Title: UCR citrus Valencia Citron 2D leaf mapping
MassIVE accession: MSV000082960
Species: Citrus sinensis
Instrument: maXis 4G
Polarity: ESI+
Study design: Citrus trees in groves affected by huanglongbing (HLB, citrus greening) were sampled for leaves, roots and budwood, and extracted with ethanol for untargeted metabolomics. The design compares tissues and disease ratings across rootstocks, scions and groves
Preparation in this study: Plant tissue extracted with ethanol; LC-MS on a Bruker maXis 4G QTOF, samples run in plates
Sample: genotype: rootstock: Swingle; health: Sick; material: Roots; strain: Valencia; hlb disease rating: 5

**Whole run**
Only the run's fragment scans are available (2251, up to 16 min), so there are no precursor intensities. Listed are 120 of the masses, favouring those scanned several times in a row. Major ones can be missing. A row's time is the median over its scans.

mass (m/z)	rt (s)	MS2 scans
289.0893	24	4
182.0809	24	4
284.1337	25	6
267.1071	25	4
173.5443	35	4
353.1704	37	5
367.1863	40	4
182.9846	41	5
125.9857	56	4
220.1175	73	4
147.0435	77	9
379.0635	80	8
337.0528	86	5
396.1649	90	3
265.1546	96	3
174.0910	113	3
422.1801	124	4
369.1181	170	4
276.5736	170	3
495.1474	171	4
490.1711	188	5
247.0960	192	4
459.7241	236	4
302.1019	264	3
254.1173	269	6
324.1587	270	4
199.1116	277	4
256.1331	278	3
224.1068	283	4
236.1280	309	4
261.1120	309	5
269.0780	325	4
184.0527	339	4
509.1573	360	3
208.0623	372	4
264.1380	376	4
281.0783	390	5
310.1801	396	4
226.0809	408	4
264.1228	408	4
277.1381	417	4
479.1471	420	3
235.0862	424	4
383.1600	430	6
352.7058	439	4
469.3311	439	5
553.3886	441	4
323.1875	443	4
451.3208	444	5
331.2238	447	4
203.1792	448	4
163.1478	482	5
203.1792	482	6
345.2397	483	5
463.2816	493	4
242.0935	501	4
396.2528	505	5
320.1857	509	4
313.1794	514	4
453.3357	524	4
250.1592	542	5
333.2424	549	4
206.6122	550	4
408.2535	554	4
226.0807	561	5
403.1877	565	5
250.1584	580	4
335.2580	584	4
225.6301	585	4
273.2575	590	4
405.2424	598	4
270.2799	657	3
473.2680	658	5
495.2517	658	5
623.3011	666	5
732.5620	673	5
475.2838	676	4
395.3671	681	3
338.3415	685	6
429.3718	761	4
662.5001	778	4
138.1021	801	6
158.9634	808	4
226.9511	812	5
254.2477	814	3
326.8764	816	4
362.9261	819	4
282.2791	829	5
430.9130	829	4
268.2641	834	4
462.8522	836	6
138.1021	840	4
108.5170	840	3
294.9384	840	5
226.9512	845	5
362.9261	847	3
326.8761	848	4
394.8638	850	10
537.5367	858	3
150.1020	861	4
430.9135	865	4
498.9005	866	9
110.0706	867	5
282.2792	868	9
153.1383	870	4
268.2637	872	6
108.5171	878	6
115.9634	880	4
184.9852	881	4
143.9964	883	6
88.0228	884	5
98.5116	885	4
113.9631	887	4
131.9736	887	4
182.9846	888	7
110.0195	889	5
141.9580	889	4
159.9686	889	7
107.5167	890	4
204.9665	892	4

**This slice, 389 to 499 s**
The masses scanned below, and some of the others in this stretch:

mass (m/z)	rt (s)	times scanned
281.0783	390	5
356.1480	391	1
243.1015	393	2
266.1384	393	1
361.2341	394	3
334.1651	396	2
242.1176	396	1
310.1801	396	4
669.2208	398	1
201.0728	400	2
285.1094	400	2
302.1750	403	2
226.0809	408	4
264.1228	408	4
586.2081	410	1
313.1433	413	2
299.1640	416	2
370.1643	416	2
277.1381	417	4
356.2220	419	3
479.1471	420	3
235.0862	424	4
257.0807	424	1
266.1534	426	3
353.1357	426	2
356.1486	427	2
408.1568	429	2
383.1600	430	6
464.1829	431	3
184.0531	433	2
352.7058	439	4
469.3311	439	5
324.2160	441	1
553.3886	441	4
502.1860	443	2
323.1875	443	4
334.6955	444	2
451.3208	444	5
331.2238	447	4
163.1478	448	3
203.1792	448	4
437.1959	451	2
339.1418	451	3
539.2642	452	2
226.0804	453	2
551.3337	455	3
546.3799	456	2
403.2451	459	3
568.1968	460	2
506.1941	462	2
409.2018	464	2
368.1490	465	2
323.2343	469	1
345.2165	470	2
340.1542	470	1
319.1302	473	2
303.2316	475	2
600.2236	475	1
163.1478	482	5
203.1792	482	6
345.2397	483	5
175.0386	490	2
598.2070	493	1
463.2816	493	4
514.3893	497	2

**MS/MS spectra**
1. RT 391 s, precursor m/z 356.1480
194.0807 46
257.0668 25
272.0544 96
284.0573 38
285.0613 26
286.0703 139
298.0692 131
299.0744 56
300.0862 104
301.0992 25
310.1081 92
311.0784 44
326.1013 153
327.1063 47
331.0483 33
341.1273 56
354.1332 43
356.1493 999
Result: Ion C20H22NO5+, likely [M+H]+ of C20H21NO5; structure open. Estimated probability 0.93.
Peaks:
  m/z 194.0807 C10H12NO3+
  m/z 272.0544 C14H10NO5+ loss of C6H12
  m/z 286.0703 C15H12NO5+ loss of C5H10
  m/z 298.0692 C16H12NO5+ loss of C4H10
  m/z 300.0862 C16H14NO5+ loss of C4H8
  m/z 310.1081 C18H16NO4+ loss of C2H6O
  m/z 326.1013 C18H16NO5+ loss of C2H6
  m/z 356.1493 precursor

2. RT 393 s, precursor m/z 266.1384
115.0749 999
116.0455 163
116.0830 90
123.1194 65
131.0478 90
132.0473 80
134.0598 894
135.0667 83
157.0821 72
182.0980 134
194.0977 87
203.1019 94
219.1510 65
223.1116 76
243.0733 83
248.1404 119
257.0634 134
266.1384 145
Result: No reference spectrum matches. Formula candidates: C14H20NO4+ 0.66. If C14H20NO4+: fragments: 134.0598 C8H8NO+, 131.0478 C9H7O+, 115.0749 C6H11O2+.

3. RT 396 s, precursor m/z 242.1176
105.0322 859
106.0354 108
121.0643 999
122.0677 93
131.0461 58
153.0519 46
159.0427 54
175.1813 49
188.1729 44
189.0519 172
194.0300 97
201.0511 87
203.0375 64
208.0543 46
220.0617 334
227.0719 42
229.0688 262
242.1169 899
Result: Ion formula C15H16NO2+; adduct and structure open. Estimated probability 1.00.
Peaks:
  m/z 105.0322 C7H5O+
  m/z 121.0643 C8H9O+
  m/z 159.0427 C10H7O2+ loss of C5H9N
  m/z 242.1169 precursor

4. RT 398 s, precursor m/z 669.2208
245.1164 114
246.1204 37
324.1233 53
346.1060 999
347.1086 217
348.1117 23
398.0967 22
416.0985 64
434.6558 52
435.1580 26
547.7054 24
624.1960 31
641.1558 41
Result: Ion formula C38H34N2NaO8+; adduct and structure open. Estimated probability 0.94.
Peaks:
  m/z 245.1164 C15H17O3+
  m/z 324.1233 C19H18NO4+

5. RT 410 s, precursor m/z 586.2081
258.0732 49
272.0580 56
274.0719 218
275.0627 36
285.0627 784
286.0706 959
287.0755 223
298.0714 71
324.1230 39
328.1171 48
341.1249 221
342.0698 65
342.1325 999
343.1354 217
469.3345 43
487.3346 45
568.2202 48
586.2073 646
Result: Ion C33H32NO9+, likely [M+H]+ of C33H31NO9; structure open. Estimated probability 0.94. Class: Quinolines and derivatives.
Peaks:
  m/z 258.0732 C14H12NO4+
  m/z 274.0719 C14H12NO5+
  m/z 286.0706 C15H12NO5+
  m/z 298.0714 C16H12NO5+
  m/z 328.1171 C18H18NO5+
  m/z 342.1325 C19H20NO5+
  m/z 586.2073 precursor

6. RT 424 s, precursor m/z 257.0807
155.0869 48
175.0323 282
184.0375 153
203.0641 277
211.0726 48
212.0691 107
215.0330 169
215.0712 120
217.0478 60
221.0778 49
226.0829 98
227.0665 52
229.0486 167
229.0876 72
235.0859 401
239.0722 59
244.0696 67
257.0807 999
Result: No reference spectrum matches. No formula scored well. Precursor loses C2H4 to 229.0486, C3H6 to 215.0330, CH2O2 to 211.0726.

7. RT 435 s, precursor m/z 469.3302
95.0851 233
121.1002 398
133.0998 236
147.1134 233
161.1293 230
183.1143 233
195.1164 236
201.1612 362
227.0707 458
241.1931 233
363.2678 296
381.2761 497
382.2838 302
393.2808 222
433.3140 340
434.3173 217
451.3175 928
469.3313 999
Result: Ion formula C30H45O4+; adduct and structure open. Estimated probability 0.99.
Peaks:
  m/z 95.0851 C7H11+
  m/z 121.1002 C9H13+
  m/z 133.0998 C10H13+
  m/z 183.1143 C14H15+
  m/z 195.1164 C15H15+
  m/z 201.1612 C15H21+
  m/z 227.0707 C14H11O3+
  m/z 241.1931 C18H25+
  m/z 363.2678 C26H35O+
  m/z 381.2761 C26H37O2+ loss of C4H8O2
  m/z 451.3175 C30H43O3+ loss of H2O
  m/z 469.3313 precursor

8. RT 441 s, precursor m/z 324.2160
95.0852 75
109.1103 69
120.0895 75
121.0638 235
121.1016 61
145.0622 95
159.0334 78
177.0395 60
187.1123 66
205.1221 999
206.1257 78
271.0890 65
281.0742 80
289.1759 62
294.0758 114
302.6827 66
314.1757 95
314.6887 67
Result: Ion formula C18H30NO4+; adduct and structure open. Estimated probability 0.92.
Peaks:
  m/z 95.0852 C7H11+
  m/z 121.0638 C8H9O+
  m/z 121.1016 C9H13+
  m/z 205.1221 C13H17O2+
  m/z 289.1759 C18H25O3+ loss of H2O + NH3

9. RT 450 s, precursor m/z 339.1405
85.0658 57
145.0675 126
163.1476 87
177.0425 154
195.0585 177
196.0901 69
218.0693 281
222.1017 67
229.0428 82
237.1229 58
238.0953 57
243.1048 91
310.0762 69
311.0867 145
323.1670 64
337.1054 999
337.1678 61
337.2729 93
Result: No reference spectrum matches. No formula scored well. Fragments with one fitting formula: 163.1476 C12H19+, 85.0658 C5H9O+.

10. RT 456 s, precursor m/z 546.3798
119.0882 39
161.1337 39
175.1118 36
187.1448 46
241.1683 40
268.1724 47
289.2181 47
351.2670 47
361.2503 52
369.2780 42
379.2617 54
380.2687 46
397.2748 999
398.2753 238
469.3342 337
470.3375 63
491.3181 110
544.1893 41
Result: Ion formula C32H52NO6+; adduct and structure open. Estimated probability 0.97.
Peaks:
  m/z 268.1724 C11H26NO6+
  m/z 351.2670 C25H35O+
  m/z 369.2780 C25H37O2+

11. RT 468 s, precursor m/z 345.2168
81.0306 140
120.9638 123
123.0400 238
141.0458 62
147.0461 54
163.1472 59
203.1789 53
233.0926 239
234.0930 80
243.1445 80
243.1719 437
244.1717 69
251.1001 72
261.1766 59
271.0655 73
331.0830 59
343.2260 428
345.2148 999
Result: Ion formula C16H35NaO4P+; adduct and structure open. This scan alone may not settle the call.

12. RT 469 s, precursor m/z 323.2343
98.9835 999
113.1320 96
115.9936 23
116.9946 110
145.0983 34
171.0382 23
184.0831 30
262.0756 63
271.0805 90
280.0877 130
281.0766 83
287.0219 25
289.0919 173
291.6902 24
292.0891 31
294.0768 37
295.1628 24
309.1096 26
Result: [M+H]+ of C16H35O4P; best candidate, uncertain: Bis(2-ethylhexyl) phosphate, CCCCC(CC)COP(=O)(O)OCC(CC)CCCC. Estimated probability 0.58. Class: Organic phosphoric acids and derivatives.
Peaks:
  m/z 98.9835 H4O4P+
  m/z 113.1320 C8H17+
Candidates for C16H35O4P [M+H]+, with the chance of each:
  Bis(2-ethylhexyl) phosphate, CCCCC(CC)COP(=O)(O)OCC(CC)CCCC (0.58)
  something else (0.42)

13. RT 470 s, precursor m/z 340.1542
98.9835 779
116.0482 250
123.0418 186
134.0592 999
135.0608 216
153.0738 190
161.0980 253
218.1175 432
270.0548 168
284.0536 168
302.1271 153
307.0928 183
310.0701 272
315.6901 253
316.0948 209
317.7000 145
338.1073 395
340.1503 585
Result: Tentative composition C20H22NO4+. Much of the strong signal is not assigned to this ion.

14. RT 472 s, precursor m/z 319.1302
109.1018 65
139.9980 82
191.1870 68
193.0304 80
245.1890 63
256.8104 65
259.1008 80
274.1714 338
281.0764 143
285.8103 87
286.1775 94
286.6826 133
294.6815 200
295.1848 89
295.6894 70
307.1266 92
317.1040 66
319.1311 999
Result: Ion formula C19H20NaO3+; adduct and structure open. Another ion of the same compound would help confirm this.

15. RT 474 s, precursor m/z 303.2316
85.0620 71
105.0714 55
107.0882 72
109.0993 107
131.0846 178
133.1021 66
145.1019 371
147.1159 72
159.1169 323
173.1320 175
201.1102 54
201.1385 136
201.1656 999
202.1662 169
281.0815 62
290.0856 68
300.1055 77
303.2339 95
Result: Ion C20H31O2+, likely [M+H]+ of C20H30O2; structure open.

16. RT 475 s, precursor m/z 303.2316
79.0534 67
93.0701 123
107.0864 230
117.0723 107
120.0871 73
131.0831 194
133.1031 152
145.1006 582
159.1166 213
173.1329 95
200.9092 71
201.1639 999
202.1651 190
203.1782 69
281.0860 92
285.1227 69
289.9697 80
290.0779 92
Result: Ion formula C20H31O2+; adduct and structure open. Estimated probability 0.96.
Peaks:
  m/z 79.0534 C6H7+
  m/z 93.0701 C7H9+
  m/z 107.0864 C8H11+
  m/z 145.1006 C11H13+
  m/z 159.1166 C12H15+
  m/z 173.1329 C13H17+
  m/z 201.1639 C15H21+
  m/z 203.1782 C15H23+

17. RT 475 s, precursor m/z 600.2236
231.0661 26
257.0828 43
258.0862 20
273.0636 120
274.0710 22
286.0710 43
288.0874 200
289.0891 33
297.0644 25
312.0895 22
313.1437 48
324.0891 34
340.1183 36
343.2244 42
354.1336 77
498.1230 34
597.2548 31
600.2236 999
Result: Ion C34H34NO9+, likely [M+H]+ of C34H33NO9; structure open. Estimated probability 0.96. Class: Quinolines and derivatives.
Peaks:
  m/z 274.0710 C14H12NO5+
  m/z 286.0710 C15H12NO5+
  m/z 288.0874 C15H14NO5+
  m/z 313.1437 C19H21O4+
  m/z 340.1183 C19H18NO5+
  m/z 354.1336 C20H20NO5+
  m/z 600.2236 precursor
Candidates for C34H33NO9 [M+H]+, with the chance of each:
  C=CC(C)(C)c1c2c(c(O)c3ccc(=O)oc13)C(c1c(OC)cc(O)c3c(=O)c4ccc(O)c(OC)c4[nH]c13)CC(C)(C)O2 (in silico) (0.14)
  something else (0.86)

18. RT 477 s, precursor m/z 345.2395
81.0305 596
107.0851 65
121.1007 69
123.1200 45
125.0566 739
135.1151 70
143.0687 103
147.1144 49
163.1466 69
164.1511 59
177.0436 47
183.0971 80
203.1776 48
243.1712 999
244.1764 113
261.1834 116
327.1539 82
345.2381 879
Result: Ion C20H34NaO3+, likely [M+Na]+ of C20H34O3; structure open. Estimated probability 0.83.
Peaks:
  m/z 81.0305 C3H6NaO+
  m/z 107.0851 C8H11+
  m/z 121.1007 C9H13+
  m/z 125.0566 C5H10NaO2+
  m/z 143.0687 C7H11O3+
  m/z 163.1466 C12H19+
  m/z 183.0971 C8H16NaO3+
  m/z 345.2381 precursor
Candidates for C20H34O3 [M+Na]+, with the chance of each:
  CC(C)CC(=O)OC1CC2(C)OC(C)(C)C1CC1C(C)CCC12 (0.11)
  CC1=CCC2(C)CCC(O)(C(C)C)C2C(OC(=O)CC(C)C)C1 (0.05)
  CCC(C)C(=O)OC(C)(C)C12CC3CC(C1)C(C(C)(C)O)(C3)C2 (0.04)
  something else (0.80)

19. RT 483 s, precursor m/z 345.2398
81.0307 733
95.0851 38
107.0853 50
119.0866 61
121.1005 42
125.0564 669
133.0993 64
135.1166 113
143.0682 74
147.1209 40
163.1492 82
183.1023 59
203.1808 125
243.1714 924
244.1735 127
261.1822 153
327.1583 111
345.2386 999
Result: Ion C20H34NaO3+, likely [M+Na]+ of C20H34O3; structure open. Estimated probability 0.84.
Peaks:
  m/z 81.0307 C3H6NaO+
  m/z 95.0851 C7H11+
  m/z 107.0853 C8H11+
  m/z 121.1005 C9H13+
  m/z 125.0564 C5H10NaO2+
  m/z 135.1166 C10H15+
  m/z 183.1023 C10H15O3+
  m/z 345.2386 precursor
Candidates for C20H34O3 [M+Na]+, with the chance of each:
  CC(C)CC(=O)OC1CC2(C)OC(C)(C)C1CC1C(C)CCC12 (0.11)
  CC1=CCC2(C)CCC(O)(C(C)C)C2C(OC(=O)CC(C)C)C1 (0.05)
  CCC(C)C(=O)OC(C)(C)C12CC3CC(C1)C(C(C)(C)O)(C3)C2 (0.04)
  something else (0.80)

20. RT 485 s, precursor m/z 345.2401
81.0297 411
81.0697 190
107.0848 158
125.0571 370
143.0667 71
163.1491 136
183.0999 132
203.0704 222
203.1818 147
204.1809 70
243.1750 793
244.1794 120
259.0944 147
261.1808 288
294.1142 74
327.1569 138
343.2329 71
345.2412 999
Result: Ion C20H34NaO3+, likely [M+Na]+ of C20H34O3; structure open. Estimated probability 0.77.
Peaks:
  m/z 81.0297 C3H6NaO+
  m/z 81.0697 C6H9+
  m/z 107.0848 C8H11+
  m/z 125.0571 C5H10NaO2+
  m/z 143.0667 C5H12NaO3+
  m/z 243.1750 C17H23O+
  m/z 261.1808 C15H26NaO2+ loss of C5H8O
  m/z 345.2412 precursor

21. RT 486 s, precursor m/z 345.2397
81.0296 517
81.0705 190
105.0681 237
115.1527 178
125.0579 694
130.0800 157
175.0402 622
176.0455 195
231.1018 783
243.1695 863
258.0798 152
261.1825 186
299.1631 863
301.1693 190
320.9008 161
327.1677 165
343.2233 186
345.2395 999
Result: Ion formula C20H34NaO3+; adduct and structure open. This scan alone may not settle the call.

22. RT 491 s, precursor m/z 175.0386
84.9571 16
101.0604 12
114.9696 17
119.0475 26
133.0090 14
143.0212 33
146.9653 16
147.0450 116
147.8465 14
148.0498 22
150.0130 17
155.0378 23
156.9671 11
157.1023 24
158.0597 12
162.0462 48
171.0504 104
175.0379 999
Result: Ion formula C10H7O3+; adduct and structure open. This scan alone may not settle the call.

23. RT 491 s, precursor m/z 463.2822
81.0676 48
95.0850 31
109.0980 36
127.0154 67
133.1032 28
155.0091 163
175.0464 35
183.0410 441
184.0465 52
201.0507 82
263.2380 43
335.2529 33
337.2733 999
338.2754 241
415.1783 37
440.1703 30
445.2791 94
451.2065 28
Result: Tentatively CCCCCC=CCC=CCCCCCCCC(=O)OCC(O)COP(=O)(O)OCC or a related isomer (C23H43O7P, [M+H]+). Estimated probability 0.52. Class: Glycerophospholipids.
Peaks:
  m/z 127.0154 C2H8O4P+
  m/z 155.0091 C3H8O5P+
  m/z 183.0410 C5H12O5P+
  m/z 201.0507 C5H14O6P+
  m/z 263.2380 C18H31O+
  m/z 337.2733 C21H37O3+
Candidates for C23H43O7P [M+H]+, with the chance of each:
  CCCCCC=CCC=CCCCCCCCC(=O)OCC(O)COP(=O)(O)OCC (0.41)
  CCCCCC=CCC=CCCCCCCCC(=O)OC(CO)COP(=O)(O)OCC (in silico) (0.05)
  something else (0.54)

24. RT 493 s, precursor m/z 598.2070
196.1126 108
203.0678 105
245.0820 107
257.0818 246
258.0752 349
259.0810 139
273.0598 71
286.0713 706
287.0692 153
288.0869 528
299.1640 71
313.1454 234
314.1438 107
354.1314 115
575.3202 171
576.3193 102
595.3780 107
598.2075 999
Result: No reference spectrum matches. Formula candidates: C34H32NO9+ 0.22.

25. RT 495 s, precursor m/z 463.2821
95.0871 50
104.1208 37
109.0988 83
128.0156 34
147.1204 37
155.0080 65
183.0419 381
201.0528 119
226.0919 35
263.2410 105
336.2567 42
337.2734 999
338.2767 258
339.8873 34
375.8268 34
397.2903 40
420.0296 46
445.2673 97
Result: Likely CCCCCC=CCC=CCCCCCCCC(=O)OCC(O)COP(=O)(O)OCC or a close isomer (C23H43O7P, [M+H]+). Estimated probability 0.73.
Peaks:
  m/z 337.2734 C21H37O3+
  m/z 445.2673 C23H42O6P+ loss of H2O

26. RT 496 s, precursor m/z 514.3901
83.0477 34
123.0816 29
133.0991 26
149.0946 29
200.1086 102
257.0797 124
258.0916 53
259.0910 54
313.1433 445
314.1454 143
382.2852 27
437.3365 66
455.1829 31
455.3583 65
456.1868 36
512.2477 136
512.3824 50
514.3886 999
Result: Tentative composition C32H52NO4+. This scan alone may not settle the call.

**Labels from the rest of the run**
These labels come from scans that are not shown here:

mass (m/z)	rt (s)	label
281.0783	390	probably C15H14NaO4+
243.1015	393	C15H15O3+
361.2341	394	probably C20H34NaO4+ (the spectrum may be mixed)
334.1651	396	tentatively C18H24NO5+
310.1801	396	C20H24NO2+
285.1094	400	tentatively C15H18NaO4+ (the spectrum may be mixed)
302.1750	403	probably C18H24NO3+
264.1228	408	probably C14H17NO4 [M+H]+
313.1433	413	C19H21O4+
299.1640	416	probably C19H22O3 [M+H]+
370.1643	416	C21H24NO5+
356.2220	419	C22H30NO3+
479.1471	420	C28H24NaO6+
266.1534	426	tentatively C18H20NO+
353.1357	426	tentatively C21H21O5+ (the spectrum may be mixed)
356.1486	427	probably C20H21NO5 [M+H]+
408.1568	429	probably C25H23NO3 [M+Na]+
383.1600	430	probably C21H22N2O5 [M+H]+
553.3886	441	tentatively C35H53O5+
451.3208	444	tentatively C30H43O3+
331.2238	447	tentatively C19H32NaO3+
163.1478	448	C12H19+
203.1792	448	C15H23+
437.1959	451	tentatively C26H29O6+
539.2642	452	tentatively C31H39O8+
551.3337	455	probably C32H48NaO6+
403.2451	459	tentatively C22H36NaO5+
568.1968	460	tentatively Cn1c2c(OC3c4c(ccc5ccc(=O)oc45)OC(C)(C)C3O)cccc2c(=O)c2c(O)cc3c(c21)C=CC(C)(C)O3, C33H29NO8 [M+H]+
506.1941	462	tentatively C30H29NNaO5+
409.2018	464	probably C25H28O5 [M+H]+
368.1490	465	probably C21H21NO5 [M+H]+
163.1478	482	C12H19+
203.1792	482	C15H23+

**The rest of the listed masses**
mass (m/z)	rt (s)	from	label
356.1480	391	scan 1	probably C20H21NO5 [M+H]+
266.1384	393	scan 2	unlabelled
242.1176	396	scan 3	C15H16NO2+
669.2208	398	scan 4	C38H34N2NaO8+
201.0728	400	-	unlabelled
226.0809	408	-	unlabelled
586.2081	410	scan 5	probably C33H31NO9 [M+H]+
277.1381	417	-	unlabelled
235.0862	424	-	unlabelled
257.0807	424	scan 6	unlabelled
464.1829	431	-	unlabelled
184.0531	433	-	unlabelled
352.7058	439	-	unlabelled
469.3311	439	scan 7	C30H45O4+
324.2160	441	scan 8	C18H30NO4+
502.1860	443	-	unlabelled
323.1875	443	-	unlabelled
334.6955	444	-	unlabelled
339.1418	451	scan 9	unlabelled
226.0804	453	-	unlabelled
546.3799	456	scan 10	C32H52NO6+
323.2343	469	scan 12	tentatively Bis(2-ethylhexyl) phosphate, C16H35O4P [M+H]+, usually a lab contaminant
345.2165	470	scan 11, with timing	probably [M+Na]+ of the molecule that gives 323.2343 (tentatively Bis(2-ethylhexyl) phosphate), usually a lab contaminant
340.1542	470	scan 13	tentatively C20H22NO4+ (the spectrum may be mixed)
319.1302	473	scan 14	probably C19H20NaO3+
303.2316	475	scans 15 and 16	probably C20H30O2 [M+H]+
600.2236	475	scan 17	probably C34H33NO9 [M+H]+
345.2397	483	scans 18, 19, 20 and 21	probably C20H34O3 [M+Na]+
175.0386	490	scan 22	probably C10H7O3+
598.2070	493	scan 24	unlabelled
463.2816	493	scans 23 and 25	likely CCCCCC=CCC=CCCCCCCCC(=O)OCC(O)COP(=O)(O)OCC or an isomer, C23H43O7P [M+H]+
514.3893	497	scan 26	tentatively C32H52NO4+

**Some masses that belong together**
- At 469 s, 2 masses probably come from one molecule, tentatively Bis(2-ethylhexyl) phosphate (C16H35O4P), usually a lab contaminant: 323.2343 [M+H]+ and 345.2165 [M+Na]+.